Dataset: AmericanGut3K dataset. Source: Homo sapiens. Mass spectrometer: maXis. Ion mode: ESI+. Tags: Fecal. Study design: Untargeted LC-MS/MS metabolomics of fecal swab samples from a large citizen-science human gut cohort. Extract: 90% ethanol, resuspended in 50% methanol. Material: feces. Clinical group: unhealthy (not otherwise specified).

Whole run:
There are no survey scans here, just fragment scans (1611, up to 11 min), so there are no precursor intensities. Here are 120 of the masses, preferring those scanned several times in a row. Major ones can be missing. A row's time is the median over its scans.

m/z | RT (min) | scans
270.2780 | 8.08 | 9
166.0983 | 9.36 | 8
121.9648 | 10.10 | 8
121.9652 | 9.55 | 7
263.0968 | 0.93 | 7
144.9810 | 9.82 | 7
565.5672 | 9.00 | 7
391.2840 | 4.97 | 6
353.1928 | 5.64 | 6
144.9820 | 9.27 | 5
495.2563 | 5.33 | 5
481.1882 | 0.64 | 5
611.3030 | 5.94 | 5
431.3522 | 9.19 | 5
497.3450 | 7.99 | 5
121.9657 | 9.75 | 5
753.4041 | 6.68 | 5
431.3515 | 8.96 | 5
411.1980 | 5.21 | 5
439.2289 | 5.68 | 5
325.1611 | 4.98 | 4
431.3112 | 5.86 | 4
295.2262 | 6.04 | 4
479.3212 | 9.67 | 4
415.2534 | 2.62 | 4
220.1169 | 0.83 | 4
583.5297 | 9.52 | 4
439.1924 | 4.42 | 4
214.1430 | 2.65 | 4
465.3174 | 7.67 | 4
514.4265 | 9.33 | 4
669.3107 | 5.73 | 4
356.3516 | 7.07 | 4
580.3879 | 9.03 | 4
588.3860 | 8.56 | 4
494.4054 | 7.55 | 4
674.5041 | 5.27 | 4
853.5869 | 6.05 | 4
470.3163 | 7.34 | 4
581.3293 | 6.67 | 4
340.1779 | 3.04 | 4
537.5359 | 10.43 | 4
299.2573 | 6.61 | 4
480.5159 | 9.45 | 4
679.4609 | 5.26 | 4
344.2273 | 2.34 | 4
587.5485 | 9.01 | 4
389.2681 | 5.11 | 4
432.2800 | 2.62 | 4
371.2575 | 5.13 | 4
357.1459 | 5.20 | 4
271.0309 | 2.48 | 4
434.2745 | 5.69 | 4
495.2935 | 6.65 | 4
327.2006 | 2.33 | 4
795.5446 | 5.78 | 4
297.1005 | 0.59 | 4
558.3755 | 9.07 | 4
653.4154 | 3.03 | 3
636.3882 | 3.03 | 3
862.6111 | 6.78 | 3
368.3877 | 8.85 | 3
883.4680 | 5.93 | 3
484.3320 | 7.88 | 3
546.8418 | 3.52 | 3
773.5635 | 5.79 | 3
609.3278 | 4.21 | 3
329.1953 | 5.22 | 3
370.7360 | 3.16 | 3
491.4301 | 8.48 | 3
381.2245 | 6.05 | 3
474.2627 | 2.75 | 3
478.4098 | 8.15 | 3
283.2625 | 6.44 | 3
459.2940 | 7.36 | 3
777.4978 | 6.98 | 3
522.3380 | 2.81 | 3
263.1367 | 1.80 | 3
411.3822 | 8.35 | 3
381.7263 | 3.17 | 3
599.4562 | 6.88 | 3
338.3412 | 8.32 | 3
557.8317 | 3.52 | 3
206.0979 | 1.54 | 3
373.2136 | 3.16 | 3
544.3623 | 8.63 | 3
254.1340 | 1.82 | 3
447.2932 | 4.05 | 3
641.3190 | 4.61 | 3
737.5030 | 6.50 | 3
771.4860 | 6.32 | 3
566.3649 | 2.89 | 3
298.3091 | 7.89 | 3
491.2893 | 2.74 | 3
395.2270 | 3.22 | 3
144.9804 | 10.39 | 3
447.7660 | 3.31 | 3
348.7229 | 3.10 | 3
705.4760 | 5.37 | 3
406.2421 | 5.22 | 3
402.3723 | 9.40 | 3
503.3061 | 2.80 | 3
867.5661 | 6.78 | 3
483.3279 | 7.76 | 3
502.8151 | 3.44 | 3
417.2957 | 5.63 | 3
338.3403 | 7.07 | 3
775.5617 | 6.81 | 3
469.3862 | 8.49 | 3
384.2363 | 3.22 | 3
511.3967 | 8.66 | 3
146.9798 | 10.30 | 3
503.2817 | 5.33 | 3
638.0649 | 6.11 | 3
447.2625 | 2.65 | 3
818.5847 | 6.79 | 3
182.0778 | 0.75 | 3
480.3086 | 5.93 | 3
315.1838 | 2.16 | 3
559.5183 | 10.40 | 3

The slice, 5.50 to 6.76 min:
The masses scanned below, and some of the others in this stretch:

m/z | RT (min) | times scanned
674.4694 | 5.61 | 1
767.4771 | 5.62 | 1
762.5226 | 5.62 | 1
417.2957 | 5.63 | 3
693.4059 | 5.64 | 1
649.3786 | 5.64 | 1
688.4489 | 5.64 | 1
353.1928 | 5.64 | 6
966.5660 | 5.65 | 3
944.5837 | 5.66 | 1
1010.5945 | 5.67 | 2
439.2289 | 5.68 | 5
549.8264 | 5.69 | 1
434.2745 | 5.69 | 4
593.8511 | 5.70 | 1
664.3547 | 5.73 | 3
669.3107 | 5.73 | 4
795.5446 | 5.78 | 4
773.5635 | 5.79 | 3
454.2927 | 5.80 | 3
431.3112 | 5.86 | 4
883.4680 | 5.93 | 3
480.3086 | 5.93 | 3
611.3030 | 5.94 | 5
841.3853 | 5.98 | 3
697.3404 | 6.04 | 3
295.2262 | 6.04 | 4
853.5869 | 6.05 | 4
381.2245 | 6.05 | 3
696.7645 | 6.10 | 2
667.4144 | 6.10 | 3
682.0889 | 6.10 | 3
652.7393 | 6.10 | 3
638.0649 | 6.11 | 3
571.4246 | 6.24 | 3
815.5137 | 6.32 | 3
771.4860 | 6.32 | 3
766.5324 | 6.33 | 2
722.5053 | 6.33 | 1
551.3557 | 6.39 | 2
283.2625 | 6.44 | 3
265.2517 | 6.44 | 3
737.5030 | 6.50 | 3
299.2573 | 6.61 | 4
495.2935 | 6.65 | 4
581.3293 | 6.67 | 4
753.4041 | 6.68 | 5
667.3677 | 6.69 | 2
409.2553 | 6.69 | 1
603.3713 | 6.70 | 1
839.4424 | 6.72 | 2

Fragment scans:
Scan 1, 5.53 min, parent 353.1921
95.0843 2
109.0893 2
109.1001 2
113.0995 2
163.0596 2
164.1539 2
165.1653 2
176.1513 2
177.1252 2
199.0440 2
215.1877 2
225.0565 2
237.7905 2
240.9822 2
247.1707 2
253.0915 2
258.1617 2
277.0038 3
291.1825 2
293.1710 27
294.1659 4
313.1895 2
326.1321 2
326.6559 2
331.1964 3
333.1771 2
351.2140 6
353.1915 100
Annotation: Composition C17H30NaO6+; not identified further. A better scan would help confirm this.
Peak formulas, by exact mass:
95.0843 C7H11+
109.1001 C8H13+
163.0596 C6H11O5+
177.1252 C10H18NaO+
293.1710 C15H26NaO4+ (C2H4O2 lost)
353.1915 C17H30NaO6+ (precursor)

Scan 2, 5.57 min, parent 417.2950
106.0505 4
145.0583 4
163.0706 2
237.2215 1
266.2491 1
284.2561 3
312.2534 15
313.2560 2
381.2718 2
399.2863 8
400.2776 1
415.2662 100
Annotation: C21H41N2O6+; most likely C21H40N2O6 as [M+H]+. No structure assigned. Much of the strong signal is not assigned to this ion.

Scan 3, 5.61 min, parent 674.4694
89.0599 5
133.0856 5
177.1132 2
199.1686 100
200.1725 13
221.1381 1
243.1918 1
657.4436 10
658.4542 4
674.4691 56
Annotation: Likely CCCCCCCCCC(=O)OCCOCCOCCOCCOCCOCCOCCOCCOCCOCCOCCO (C32H64O13, [M+NH4]+).
Ranked candidates for C32H64O13 [M+NH4]+:
CCCCCCCCCC(=O)OCCOCCOCCOCCOCCOCCOCCOCCOCCOCCOCCO, p=0.76
not listed, p=0.24
Peak formulas, by exact mass:
89.0599 C4H9O2+ (*CCOCCO)
133.0856 C6H13O3+ (*CCOCCOCCO)
199.1686 C12H23O2+ (*CCOC(=O)CCCCCCCCC)
657.4436 C32H65O13+ (NH3 lost)
674.4691 C32H68NO13+ (precursor)

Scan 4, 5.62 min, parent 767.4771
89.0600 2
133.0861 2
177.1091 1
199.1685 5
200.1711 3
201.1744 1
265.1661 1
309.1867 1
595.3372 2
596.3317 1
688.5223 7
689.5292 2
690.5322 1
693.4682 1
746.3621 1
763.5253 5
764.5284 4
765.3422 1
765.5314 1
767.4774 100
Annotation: Best ion formula, uncertain: C36H72NaO15+.

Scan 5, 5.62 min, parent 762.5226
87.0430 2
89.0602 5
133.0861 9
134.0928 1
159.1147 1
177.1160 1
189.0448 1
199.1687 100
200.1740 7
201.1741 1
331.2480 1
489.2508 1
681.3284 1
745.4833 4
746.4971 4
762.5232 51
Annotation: Likely CCCCCCCCCC(=O)OCCOCCOCCOCCOCCOCCOCCOCCOCCOCCOCCOCCOCCO (C36H72O15, [M+NH4]+). Likely class: Fatty Acyls.
Ranked candidates for C36H72O15 [M+NH4]+:
CCCCCCCCCC(=O)OCCOCCOCCOCCOCCOCCOCCOCCOCCOCCOCCOCCOCCO, p=0.73
not listed, p=0.27
Peak formulas, by exact mass:
89.0602 C4H9O2+ (*CCOCCO)
133.0861 C6H13O3+ (*CCOCCOCCO)
199.1687 C12H23O2+ (*CCOC(=O)CCCCCCCCC)
762.5232 C36H76NO15+ (precursor)

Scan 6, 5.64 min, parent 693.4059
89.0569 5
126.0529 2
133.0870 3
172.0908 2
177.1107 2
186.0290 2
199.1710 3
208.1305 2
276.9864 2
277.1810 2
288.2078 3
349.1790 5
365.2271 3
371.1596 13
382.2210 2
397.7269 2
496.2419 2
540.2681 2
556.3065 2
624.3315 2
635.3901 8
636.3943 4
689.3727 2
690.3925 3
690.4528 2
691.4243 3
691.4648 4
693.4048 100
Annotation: Best ion formula, uncertain: C32H62NaO14+. Another ion of the same compound would help confirm this.

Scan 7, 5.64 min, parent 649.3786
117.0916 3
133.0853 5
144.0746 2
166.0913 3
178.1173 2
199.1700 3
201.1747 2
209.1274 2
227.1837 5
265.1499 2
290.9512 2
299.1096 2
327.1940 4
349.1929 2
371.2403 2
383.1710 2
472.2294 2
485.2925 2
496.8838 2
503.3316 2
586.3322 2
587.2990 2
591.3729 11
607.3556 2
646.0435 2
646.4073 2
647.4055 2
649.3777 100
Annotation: Best ion formula, uncertain: C30H58NaO13+. A better scan would help confirm this.
Peak formulas, by exact mass:
117.0916 C6H13O2+
133.0853 C6H13O3+
199.1700 C12H23O2+
299.1096 C12H20NaO7+
485.2925 C22H45O11+
649.3777 C30H58NaO13+ (precursor)

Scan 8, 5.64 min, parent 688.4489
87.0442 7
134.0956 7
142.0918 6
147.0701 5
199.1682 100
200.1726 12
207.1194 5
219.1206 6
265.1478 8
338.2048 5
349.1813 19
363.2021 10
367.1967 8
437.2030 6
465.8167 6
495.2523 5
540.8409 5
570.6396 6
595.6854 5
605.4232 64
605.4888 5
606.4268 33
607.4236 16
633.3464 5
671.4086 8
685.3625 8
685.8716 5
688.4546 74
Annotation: By mass alone: 134.0956 C9H12N+, 87.0442 C4H7O2+.

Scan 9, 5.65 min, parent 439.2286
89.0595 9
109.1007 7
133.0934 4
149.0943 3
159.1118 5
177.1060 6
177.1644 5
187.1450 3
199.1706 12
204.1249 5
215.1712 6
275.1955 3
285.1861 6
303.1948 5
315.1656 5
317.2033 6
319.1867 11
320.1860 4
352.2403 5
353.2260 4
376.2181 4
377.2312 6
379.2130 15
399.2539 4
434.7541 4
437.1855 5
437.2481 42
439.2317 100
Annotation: Best ion formula, uncertain: C21H36NaO8+. A better scan would help confirm this.

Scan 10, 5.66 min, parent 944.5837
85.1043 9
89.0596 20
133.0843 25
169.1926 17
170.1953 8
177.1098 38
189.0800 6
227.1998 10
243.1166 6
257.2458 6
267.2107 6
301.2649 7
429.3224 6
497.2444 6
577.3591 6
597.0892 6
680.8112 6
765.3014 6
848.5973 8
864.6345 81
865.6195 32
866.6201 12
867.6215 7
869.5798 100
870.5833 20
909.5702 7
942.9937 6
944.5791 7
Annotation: By mass alone: 89.0596 C4H9O2+. Often a marker: 89.0596 (polyethylene glycol unit); isomers are possible.

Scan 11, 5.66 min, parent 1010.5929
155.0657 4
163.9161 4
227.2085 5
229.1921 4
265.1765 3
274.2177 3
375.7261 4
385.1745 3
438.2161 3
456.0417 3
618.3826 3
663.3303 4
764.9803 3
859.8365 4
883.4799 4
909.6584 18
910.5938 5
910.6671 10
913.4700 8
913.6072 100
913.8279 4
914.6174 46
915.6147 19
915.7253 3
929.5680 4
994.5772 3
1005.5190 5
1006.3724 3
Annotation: Best ion formula, uncertain: C46H94NO18P2+. Another ion of the same compound would help confirm this.

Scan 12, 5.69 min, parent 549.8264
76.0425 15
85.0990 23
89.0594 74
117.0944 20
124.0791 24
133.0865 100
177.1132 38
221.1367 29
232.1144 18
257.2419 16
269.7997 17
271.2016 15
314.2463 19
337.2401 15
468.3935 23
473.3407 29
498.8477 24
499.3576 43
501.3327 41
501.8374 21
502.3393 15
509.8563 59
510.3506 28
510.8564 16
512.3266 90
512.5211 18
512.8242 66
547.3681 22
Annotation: By mass alone: 133.0865 C6H13O3+, 89.0594 C4H9O2+. Often a marker: 133.0865 (polyethylene glycol unit), 89.0594 (polyethylene glycol unit); isomers are possible.

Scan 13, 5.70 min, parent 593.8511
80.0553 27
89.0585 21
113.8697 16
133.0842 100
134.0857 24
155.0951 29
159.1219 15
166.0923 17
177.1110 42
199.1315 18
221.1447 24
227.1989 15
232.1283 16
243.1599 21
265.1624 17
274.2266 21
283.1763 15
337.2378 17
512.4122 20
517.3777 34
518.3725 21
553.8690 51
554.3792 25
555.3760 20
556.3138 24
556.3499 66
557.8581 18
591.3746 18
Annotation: By mass alone: 89.0585 C4H9O2+. Often a marker: 89.0585 (polyethylene glycol unit); isomers are possible.

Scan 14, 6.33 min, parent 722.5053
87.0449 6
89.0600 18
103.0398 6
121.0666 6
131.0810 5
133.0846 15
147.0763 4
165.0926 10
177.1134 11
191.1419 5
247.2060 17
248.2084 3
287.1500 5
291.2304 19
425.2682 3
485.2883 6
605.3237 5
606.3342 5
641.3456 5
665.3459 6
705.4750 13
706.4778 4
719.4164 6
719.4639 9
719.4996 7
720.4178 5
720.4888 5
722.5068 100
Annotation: Composition C37H72NO12+; not identified further.
Peak formulas, by exact mass:
87.0449 C4H7O2+
89.0600 C4H9O2+
103.0398 C4H7O3+
133.0846 C6H13O3+
191.1419 C13H19O+
247.2060 C17H27O+
287.1500 C14H23O6+
291.2304 C19H31O2+
705.4750 C37H69O12+ (NH3 lost)
722.5068 C37H72NO12+ (precursor)

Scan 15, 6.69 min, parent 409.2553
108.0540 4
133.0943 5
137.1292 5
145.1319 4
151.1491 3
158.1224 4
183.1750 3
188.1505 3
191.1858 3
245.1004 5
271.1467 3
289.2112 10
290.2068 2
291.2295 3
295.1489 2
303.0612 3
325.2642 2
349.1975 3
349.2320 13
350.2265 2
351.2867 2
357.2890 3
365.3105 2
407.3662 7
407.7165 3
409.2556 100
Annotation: Best ion formula, uncertain: C21H38NaO6+. A better scan would help confirm this.

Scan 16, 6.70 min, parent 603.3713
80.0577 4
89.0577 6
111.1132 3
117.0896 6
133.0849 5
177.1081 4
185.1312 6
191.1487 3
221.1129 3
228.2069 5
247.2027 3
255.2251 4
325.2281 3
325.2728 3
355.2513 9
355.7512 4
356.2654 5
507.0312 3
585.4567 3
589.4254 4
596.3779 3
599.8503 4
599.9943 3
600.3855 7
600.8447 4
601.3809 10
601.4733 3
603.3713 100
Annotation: Best ion formula, uncertain: C29H56NaO11+. Another ion of the same compound would help confirm this.

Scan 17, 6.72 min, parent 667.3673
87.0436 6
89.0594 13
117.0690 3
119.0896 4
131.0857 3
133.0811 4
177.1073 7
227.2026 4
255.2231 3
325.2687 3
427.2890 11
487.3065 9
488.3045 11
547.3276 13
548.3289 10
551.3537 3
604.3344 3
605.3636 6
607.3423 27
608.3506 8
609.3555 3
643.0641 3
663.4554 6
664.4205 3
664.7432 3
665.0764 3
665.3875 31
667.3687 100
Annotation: Neutral losses: C2H4O2 to 607.3423. By mass alone: 131.0857 C10H11+, 117.0690 C9H9+, 89.0594 C4H9O2+, 87.0436 C4H7O2+. Often a marker: 89.0594 (polyethylene glycol unit); isomers are possible.

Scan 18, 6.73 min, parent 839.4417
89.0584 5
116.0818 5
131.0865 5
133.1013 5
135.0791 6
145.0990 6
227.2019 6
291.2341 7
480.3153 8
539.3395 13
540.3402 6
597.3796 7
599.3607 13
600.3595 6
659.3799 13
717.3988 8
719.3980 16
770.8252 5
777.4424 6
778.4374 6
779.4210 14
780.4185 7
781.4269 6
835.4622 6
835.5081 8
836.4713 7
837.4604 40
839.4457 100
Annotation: Neutral losses: C2H4O2 to 779.4210, C6H12O6 to 659.3799. By mass alone: 133.1013 C10H13+.

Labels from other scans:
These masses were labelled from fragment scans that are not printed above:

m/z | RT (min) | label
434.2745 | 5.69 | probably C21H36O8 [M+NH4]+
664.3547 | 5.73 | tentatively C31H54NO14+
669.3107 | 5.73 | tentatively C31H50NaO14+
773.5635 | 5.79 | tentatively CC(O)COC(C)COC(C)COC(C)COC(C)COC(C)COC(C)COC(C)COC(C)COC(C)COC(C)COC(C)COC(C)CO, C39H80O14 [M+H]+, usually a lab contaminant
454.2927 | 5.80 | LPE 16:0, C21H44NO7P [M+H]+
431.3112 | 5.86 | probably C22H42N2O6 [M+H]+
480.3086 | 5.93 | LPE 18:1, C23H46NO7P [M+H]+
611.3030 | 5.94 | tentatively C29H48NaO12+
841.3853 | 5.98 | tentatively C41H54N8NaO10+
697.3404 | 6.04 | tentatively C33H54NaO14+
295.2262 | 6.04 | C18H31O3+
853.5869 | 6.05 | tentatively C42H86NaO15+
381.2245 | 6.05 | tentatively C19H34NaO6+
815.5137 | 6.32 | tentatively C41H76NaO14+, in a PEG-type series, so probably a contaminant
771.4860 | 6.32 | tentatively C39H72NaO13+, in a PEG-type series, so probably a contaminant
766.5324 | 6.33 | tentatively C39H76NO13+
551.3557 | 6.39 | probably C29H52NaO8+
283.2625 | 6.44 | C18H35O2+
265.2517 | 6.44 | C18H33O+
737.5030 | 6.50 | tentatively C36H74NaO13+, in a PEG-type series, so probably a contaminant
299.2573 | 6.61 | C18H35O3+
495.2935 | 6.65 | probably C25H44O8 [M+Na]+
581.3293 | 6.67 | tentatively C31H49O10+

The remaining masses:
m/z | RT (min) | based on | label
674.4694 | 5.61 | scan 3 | likely CCCCCCCCCC(=O)OCCOCCOCCOCCOCCOCCOCCOCCOCCOCCOCCO, C32H64O13 [M+NH4]+, usually a lab contaminant
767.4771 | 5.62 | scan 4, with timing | probably [M+Na]+ of the molecule that gives 762.5226 (C36H72O15), usually a lab contaminant
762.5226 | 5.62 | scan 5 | likely CCCCCCCCCC(=O)OCCOCCOCCOCCOCCOCCOCCOCCOCCOCCOCCOCCOCCO, C36H72O15 [M+NH4]+, usually a lab contaminant
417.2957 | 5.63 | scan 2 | probably C21H40N2O6 [M+H]+ (the spectrum may be mixed)
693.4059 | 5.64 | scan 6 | tentatively C32H62NaO14+
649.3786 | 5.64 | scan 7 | tentatively C30H58NaO13+
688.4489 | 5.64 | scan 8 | no label
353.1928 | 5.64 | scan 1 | probably C17H30NaO6+
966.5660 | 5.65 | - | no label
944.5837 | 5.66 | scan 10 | no label
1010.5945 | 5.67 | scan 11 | tentatively C46H94NO18P2+
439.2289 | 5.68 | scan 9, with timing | probably [M+Na]+ of the molecule that gives 434.2745 (C21H36O8)
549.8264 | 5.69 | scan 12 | no label
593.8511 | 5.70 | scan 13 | no label
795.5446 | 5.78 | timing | probably [M+Na]+ of the molecule that gives 773.5635 (C39H80O14), usually a lab contaminant
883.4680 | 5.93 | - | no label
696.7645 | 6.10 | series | likely an ethoxylated polymer, in a series 44.026 Da apart in neutral mass
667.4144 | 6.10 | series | likely an ethoxylated polymer, in a series 44.026 Da apart in neutral mass
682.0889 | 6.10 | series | likely an ethoxylated polymer, in a series 44.026 Da apart in neutral mass
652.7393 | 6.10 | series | likely an ethoxylated polymer, in a series 44.026 Da apart in neutral mass
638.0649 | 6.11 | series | likely an ethoxylated polymer, in a series 44.026 Da apart in neutral mass
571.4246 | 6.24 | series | likely an ethoxylated polymer, in a series 44.026 Da apart in neutral mass
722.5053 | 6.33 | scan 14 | C37H72NO12+
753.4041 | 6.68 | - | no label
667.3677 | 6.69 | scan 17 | no label
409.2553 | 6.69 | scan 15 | tentatively C21H38NaO6+
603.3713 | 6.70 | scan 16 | tentatively C29H56NaO11+
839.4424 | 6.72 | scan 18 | no label

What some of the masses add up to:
- At 5.62 min, 2 masses probably come from one molecule, likely CCCCCCCCCC(=O)OCCOCCOCCOCCOCCOCCOCCOCCOCCOCCOCCOCCOCCO (C36H72O15), usually a lab contaminant: 762.5226 [M+NH4]+ and 767.4771 [M+Na]+.
- At 5.69 min, 2 masses probably come from one molecule, C21H36O8: 434.2745 [M+NH4]+ and 439.2289 [M+Na]+.
- At 5.79 min, 2 masses probably come from one molecule, tentatively CC(O)COC(C)COC(C)COC(C)COC(C)COC(C)COC(C)COC(C)COC(C)COC(C)COC(C)COC(C)COC(C)CO (C39H80O14), usually a lab contaminant: 773.5635 [M+H]+ and 795.5446 [M+Na]+.